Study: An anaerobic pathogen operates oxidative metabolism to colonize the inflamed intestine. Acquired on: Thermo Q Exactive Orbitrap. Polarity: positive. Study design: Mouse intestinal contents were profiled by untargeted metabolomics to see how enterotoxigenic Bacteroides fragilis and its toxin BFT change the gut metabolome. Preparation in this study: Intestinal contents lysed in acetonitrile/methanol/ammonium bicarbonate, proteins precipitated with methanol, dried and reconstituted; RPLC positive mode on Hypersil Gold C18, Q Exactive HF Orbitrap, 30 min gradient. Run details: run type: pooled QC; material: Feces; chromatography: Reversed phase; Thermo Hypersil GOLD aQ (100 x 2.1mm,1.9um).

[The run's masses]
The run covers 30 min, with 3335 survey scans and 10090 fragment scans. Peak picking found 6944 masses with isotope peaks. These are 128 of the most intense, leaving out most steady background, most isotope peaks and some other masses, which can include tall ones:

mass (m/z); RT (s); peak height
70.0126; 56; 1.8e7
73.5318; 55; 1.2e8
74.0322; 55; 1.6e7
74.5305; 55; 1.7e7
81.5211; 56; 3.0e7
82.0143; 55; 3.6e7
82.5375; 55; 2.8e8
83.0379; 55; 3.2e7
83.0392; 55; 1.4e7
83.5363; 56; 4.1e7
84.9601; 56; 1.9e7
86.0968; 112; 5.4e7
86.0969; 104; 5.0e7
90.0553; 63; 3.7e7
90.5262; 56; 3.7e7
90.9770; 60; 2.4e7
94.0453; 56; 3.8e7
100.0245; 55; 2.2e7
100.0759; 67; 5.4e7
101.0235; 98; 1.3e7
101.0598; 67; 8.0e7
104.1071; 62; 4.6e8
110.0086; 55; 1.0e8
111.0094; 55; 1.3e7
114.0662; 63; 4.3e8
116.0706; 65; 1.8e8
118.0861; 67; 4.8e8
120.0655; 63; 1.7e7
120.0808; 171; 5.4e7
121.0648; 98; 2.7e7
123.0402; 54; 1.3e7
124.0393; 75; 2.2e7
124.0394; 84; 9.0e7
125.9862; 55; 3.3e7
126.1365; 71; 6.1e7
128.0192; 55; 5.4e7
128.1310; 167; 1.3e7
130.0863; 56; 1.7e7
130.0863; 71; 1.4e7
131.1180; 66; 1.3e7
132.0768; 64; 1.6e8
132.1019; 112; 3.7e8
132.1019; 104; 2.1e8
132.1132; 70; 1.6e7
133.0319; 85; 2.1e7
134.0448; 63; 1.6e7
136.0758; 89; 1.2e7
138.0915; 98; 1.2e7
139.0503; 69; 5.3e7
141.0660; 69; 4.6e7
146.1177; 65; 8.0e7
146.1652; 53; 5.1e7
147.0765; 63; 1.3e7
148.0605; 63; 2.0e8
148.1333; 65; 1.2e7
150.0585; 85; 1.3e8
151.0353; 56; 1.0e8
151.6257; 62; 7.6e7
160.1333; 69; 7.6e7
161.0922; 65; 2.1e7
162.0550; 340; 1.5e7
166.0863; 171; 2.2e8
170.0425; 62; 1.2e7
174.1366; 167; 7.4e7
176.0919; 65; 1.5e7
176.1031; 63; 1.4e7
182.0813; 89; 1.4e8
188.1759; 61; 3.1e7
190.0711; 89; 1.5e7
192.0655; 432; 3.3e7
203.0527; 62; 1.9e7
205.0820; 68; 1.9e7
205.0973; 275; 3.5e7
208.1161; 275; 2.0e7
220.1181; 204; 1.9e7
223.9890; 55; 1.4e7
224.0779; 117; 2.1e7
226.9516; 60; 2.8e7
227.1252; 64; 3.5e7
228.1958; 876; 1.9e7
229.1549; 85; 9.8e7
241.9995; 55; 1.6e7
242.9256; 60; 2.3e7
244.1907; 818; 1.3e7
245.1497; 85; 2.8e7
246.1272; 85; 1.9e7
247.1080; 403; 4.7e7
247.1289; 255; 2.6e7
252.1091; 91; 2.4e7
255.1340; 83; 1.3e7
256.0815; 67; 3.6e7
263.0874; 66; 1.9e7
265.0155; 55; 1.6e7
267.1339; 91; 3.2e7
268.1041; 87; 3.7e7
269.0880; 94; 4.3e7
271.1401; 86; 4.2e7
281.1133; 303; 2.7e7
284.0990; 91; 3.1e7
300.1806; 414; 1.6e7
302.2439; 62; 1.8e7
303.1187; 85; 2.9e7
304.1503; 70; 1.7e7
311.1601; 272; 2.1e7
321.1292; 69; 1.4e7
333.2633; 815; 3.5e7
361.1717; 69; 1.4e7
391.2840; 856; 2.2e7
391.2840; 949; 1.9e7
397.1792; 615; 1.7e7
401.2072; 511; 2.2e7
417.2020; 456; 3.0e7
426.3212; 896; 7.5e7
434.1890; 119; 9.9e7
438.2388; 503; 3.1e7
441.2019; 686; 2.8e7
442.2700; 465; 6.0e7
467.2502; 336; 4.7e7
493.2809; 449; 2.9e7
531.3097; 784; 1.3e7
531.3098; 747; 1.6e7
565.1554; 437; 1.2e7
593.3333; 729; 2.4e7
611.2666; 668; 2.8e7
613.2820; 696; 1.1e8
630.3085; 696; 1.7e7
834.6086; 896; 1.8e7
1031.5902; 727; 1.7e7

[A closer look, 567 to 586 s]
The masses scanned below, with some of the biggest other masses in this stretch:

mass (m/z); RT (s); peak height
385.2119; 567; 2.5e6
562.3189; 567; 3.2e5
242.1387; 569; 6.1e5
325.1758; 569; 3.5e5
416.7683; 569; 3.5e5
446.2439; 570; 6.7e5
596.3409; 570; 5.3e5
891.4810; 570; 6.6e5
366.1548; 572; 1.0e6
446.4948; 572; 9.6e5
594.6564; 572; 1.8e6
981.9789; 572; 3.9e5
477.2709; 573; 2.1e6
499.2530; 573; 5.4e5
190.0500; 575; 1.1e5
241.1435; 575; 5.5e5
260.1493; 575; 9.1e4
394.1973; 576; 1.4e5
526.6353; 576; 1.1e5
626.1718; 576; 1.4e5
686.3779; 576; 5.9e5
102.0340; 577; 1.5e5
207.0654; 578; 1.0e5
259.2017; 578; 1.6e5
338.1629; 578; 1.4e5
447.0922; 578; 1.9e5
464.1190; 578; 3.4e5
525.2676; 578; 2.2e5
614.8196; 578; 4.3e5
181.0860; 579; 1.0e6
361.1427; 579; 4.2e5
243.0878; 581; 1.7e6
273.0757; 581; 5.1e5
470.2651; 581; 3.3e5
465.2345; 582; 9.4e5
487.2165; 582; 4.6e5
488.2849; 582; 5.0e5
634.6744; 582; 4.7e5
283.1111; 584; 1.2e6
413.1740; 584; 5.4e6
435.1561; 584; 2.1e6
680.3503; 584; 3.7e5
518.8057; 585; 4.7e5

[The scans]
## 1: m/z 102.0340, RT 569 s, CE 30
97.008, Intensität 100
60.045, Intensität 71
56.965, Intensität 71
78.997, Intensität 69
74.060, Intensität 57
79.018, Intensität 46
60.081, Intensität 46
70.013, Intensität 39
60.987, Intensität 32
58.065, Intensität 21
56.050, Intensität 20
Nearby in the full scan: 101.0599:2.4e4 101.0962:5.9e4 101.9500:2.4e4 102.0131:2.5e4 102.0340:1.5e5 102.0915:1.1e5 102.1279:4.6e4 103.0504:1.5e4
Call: No annotation. The spectrum may be mixed.

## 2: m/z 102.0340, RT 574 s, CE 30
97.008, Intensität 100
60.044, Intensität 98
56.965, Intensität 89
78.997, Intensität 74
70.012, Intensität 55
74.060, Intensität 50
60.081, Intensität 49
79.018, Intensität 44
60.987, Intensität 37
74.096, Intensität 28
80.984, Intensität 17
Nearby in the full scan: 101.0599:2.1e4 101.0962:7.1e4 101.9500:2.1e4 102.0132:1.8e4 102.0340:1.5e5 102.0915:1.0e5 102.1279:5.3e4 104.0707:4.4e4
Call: No confident match or formula. The spectrum may be mixed.

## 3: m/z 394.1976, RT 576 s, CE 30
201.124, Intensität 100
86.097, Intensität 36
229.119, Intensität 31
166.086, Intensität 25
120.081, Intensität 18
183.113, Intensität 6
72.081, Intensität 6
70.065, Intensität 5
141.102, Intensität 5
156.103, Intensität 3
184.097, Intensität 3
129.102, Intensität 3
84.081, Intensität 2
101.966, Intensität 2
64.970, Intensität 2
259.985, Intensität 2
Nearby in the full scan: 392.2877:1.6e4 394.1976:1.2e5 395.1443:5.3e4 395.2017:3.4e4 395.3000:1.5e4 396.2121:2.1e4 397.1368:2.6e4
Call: Tentatively Asp-Ile-Phe, CCC(C)C(NC(=O)C(N)CC(=O)O)C(=O)NC(Cc1ccccc1)C(=O)O or a related isomer (C19H27N3O6, [M+H]+).
Peak formulas, by exact mass:
- m/z 70.065 C4H8N+
- m/z 72.081 C4H10N+
- m/z 86.097 C5H12N+
- m/z 120.081 C8H10N+
- m/z 141.102 C7H13N2O+
- m/z 166.086 C9H12NO2+
- m/z 183.113 C9H15N2O2+
- m/z 201.124 C9H17N2O3+
- m/z 229.119 C10H17N2O4+

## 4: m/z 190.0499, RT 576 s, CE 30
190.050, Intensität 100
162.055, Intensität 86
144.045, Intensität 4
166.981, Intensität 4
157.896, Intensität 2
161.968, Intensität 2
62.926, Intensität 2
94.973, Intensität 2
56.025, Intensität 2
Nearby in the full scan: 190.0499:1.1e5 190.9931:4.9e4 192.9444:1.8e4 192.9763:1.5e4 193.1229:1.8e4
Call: C10H8NO3+; most likely C10H7NO3 as [M+H]+. No structure assigned.
Peak formulas, by exact mass:
- m/z 144.045 C9H6NO+ (loss of CH2O2)
- m/z 162.055 C9H8NO2+ (loss of CO)
- m/z 190.050 C10H8NO3+ (precursor)

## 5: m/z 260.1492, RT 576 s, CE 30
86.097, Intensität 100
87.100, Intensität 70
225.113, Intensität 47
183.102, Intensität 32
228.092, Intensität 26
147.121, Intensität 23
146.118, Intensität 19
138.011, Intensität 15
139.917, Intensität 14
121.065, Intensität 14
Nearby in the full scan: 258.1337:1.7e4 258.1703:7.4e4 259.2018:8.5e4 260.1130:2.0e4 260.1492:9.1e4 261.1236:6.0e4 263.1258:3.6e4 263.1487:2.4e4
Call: Tentative composition C12H22NO5+.
Peak formulas, by exact mass:
- m/z 86.097 C5H12N+
- m/z 121.065 C8H9O+
- m/z 146.118 C7H16NO2+
- m/z 183.102 C10H15O3+ (loss of C2H7NO2)
- m/z 225.113 C12H17O4+ (loss of H2O + NH3)

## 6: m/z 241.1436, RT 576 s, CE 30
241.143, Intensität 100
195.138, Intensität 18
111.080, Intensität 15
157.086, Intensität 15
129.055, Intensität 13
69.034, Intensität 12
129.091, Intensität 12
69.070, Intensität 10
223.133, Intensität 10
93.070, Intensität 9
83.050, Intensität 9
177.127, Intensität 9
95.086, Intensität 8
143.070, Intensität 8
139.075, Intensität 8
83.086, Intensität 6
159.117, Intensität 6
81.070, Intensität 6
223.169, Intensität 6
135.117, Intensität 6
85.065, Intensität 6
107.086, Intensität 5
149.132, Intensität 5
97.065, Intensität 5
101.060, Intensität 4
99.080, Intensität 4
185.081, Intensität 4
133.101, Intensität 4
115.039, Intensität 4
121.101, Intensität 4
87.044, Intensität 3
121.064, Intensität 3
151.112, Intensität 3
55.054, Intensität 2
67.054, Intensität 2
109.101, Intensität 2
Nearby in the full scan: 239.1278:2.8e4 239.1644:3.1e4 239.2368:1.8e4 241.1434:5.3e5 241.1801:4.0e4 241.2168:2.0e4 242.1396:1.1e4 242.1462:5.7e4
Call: C13H21O4+; most likely C13H20O4 as [M+H]+. No structure assigned.
Peak formulas, by exact mass:
- m/z 55.054 C4H7+
- m/z 67.054 C5H7+
- m/z 69.034 C4H5O+
- m/z 69.070 C5H9+
- m/z 81.070 C6H9+
- m/z 83.050 C5H7O+
- m/z 83.086 C6H11+
- m/z 85.065 C5H9O+
- m/z 87.044 C4H7O2+
- m/z 93.070 C7H9+
- m/z 95.086 C7H11+
- m/z 97.065 C6H9O+
- m/z 99.080 C6H11O+
- m/z 101.060 C5H9O2+
- m/z 107.086 C8H11+
- m/z 109.101 C8H13+
- m/z 111.080 C7H11O+
- m/z 115.039 C5H7O3+
- m/z 121.064 C8H9O+
- m/z 121.101 C9H13+
- m/z 129.055 C6H9O3+
- m/z 129.091 C7H13O2+
- m/z 133.101 C10H13+
- m/z 135.117 C10H15+
- m/z 139.075 C8H11O2+
- m/z 143.070 C7H11O3+ (loss of C6H10O)
- m/z 149.132 C11H17+ (loss of C2H4O4)
- m/z 151.112 C10H15O+ (loss of C3H6O3)
- m/z 157.086 C8H13O3+ (loss of C5H8O)
- m/z 159.117 C12H15+
- m/z 177.127 C12H17O+ (loss of CH2O2 + H2O)
- m/z 185.081 C9H13O4+ (loss of C4H8)
- m/z 195.138 C12H19O2+ (loss of CH2O2)
- m/z 223.133 C13H19O3+ (loss of H2O)
- m/z 241.143 C13H21O4+ (precursor)

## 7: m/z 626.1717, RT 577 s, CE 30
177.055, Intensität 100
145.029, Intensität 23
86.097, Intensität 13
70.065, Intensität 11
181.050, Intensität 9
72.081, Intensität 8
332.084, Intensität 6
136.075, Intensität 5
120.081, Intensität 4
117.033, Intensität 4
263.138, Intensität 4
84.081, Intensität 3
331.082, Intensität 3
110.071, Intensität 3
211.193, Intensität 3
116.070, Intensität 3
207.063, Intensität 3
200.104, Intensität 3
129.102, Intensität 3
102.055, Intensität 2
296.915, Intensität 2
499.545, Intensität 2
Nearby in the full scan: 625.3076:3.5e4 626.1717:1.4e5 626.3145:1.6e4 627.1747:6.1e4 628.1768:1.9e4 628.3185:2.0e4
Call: C27H32NO16+; most likely C27H28O16 as [M+NH4]+. No structure assigned.
Peak formulas, by exact mass:
- m/z 145.029 C9H5O2+
- m/z 177.055 C10H9O3+
- m/z 181.050 C9H9O4+

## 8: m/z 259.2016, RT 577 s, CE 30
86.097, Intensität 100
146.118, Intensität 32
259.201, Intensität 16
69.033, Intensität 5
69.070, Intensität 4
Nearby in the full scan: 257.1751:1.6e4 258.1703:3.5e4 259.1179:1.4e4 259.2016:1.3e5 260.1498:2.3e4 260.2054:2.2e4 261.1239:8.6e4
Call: C13H27N2O3+; most likely C13H26N2O3 as [M+H]+. No structure assigned.
Peak formulas, by exact mass:
- m/z 69.033 C4H5O+
- m/z 86.097 C5H12N+
- m/z 146.118 C7H16NO2+
- m/z 259.201 C13H27N2O3+ (precursor)

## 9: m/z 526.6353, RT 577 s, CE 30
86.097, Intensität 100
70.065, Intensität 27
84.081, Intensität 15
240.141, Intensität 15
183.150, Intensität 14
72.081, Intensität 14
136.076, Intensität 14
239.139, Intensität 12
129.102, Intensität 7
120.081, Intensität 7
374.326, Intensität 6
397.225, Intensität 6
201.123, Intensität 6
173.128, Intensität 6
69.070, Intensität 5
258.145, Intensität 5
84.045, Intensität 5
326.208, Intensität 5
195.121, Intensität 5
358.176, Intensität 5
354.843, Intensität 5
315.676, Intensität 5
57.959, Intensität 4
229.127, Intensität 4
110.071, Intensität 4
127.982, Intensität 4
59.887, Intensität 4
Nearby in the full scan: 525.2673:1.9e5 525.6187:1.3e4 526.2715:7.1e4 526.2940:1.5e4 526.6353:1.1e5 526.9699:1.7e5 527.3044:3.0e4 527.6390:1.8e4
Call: Low-mass fragments fit 173.128 C8H17N2O2+, 136.076 C8H10NO+, 129.102 C6H13N2O+, 120.081 C8H10N+, 86.097 C5H12N+, 84.081 C5H10N+, 84.045 C4H6NO+, 72.081 C4H10N+, 70.065 C4H8N+, 69.070 C5H9+. Often a marker: 86.097 (leucine or isoleucine immonium), 84.081 (lysine or pipecolate immonium), 70.065 (proline immonium); isomers are possible. The spectrum may be mixed.

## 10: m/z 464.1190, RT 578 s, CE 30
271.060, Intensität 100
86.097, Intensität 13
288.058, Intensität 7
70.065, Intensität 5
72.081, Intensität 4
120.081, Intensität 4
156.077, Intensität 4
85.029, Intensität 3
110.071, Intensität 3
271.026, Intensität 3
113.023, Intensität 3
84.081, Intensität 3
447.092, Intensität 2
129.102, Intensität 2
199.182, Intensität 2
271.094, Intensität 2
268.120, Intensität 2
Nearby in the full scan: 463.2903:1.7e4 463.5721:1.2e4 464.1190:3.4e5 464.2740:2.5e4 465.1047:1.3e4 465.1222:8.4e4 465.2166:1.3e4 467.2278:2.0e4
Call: C21H22NO11+; most likely C21H18O11 as [M+NH4]+. No structure assigned.
Peak formulas, by exact mass:
- m/z 271.060 C15H11O5+

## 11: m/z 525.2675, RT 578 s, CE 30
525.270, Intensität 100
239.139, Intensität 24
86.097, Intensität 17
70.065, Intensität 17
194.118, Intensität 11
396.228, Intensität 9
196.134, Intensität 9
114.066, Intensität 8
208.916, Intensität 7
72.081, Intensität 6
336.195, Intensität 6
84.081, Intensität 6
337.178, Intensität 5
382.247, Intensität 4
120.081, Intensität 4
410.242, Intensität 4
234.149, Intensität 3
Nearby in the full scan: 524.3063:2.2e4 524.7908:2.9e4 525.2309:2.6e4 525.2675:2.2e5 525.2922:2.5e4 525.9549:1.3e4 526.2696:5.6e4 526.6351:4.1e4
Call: Low-mass fragments fit 120.081 C8H10N+, 114.066 C4H8N3O+, 86.097 C5H12N+, 84.081 C5H10N+, 72.081 C4H10N+, 70.065 C4H8N+. Often a marker: 120.081 (phenylalanine immonium), 86.097 (leucine or isoleucine immonium), 84.081 (lysine or pipecolate immonium); isomers are possible.

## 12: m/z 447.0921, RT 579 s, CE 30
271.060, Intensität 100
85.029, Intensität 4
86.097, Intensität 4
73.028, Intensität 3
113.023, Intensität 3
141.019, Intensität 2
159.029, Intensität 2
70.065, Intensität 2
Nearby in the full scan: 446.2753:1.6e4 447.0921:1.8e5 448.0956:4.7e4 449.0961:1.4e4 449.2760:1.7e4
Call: Elutes with scan 10, and together they fit one molecule, C21H18O11, as [M+NH4]+ there and [M+H]+ here. So this ion is probably C21H19O11+.
Peak formulas, by exact mass:
- m/z 85.029 C4H5O2+
- m/z 271.060 C15H11O5+

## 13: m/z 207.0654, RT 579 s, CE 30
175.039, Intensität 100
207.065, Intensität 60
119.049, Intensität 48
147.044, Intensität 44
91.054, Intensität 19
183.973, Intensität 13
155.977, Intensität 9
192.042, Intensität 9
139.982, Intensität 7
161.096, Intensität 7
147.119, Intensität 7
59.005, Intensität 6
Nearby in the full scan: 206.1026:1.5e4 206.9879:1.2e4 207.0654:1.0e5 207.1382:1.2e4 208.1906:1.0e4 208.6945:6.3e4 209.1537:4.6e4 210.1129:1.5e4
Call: The ion is C11H11O4+. Class: Cinnamic acids and derivatives.
Peak formulas, by exact mass:
- m/z 91.054 C7H7+
- m/z 119.049 C8H7O+ (loss of C3H4O3)
- m/z 147.044 C9H7O2+ (loss of C2H4O2)
- m/z 175.039 C10H7O3+ (loss of CH4O)
- m/z 207.065 C11H11O4+ (precursor)

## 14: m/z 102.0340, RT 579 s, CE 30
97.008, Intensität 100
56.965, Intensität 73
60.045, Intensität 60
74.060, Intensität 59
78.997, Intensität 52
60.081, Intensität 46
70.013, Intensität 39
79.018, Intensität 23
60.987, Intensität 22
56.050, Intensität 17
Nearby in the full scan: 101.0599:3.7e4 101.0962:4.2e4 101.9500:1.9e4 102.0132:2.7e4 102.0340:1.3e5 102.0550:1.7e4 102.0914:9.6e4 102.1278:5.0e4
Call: Unknown. The spectrum may be mixed.

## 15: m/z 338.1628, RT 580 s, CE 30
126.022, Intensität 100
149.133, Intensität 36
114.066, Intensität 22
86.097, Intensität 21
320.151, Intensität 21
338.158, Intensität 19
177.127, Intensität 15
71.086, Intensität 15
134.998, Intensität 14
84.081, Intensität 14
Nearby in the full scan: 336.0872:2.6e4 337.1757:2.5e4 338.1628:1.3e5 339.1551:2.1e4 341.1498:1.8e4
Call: C14H28NO6S+; most likely C14H27NO6S as [M+H]+. No structure assigned. This scan alone may not settle the call.
Peak formulas, by exact mass:
- m/z 71.086 C5H11+
- m/z 84.081 C5H10N+
- m/z 86.097 C5H12N+
- m/z 126.022 C2H8NO3S+
- m/z 149.133 C11H17+
- m/z 177.127 C12H17O+

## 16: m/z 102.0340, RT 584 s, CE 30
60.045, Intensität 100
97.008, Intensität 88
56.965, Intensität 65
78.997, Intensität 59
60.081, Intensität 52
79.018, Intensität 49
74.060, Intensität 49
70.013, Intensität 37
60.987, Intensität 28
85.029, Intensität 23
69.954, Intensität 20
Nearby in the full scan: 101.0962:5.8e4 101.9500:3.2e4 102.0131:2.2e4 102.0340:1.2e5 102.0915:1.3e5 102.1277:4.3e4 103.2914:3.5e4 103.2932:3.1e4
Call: Unknown. The spectrum may be mixed.

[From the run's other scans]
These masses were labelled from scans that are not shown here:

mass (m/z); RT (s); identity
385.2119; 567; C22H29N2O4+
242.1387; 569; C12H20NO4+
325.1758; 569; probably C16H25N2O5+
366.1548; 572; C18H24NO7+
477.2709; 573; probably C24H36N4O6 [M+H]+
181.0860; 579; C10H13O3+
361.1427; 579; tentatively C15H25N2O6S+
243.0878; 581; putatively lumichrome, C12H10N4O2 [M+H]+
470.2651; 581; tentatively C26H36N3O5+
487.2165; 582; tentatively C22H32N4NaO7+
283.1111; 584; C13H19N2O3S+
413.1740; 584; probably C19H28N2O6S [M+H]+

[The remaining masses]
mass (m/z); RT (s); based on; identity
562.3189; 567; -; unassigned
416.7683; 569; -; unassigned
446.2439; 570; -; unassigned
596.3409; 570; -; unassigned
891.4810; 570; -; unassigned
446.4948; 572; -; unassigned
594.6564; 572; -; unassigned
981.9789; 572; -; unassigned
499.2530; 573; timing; probably [M+Na]+ of the molecule that gives 477.2709 (C24H36N4O6)
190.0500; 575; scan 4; probably C10H7NO3 [M+H]+
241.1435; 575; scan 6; probably C13H20O4 [M+H]+
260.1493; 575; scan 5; tentatively C12H22NO5+
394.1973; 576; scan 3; tentatively Asp-Ile-Phe or an isomer, C19H27N3O6 [M+H]+
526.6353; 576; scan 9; unassigned
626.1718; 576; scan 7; probably C27H28O16 [M+NH4]+
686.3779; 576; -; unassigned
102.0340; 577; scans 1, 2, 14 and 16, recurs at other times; unassigned (perhaps background, or a peak's tail)
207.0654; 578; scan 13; C11H11O4+
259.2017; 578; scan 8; probably C13H26N2O3 [M+H]+
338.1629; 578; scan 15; probably C14H27NO6S [M+H]+
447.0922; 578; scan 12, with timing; probably [M+H]+ of the molecule that gives 464.1190 (C21H18O11)
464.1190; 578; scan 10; probably C21H18O11 [M+NH4]+
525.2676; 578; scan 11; unassigned
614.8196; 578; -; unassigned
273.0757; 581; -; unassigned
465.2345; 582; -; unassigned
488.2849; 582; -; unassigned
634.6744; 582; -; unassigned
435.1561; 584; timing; probably [M+Na]+ of the molecule that gives 413.1740 (C19H28N2O6S)
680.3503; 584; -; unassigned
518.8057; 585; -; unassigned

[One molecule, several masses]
- At 573 s, 2 masses probably come from one molecule, C24H36N4O6: 477.2709 [M+H]+ and 499.2530 [M+Na]+.
- At 578 s, 2 masses probably come from one molecule, C21H18O11: 464.1190 [M+NH4]+ and 447.0922 [M+H]+.
- At 584 s, 2 masses probably come from one molecule, C19H28N2O6S: 413.1740 [M+H]+ and 435.1561 [M+Na]+.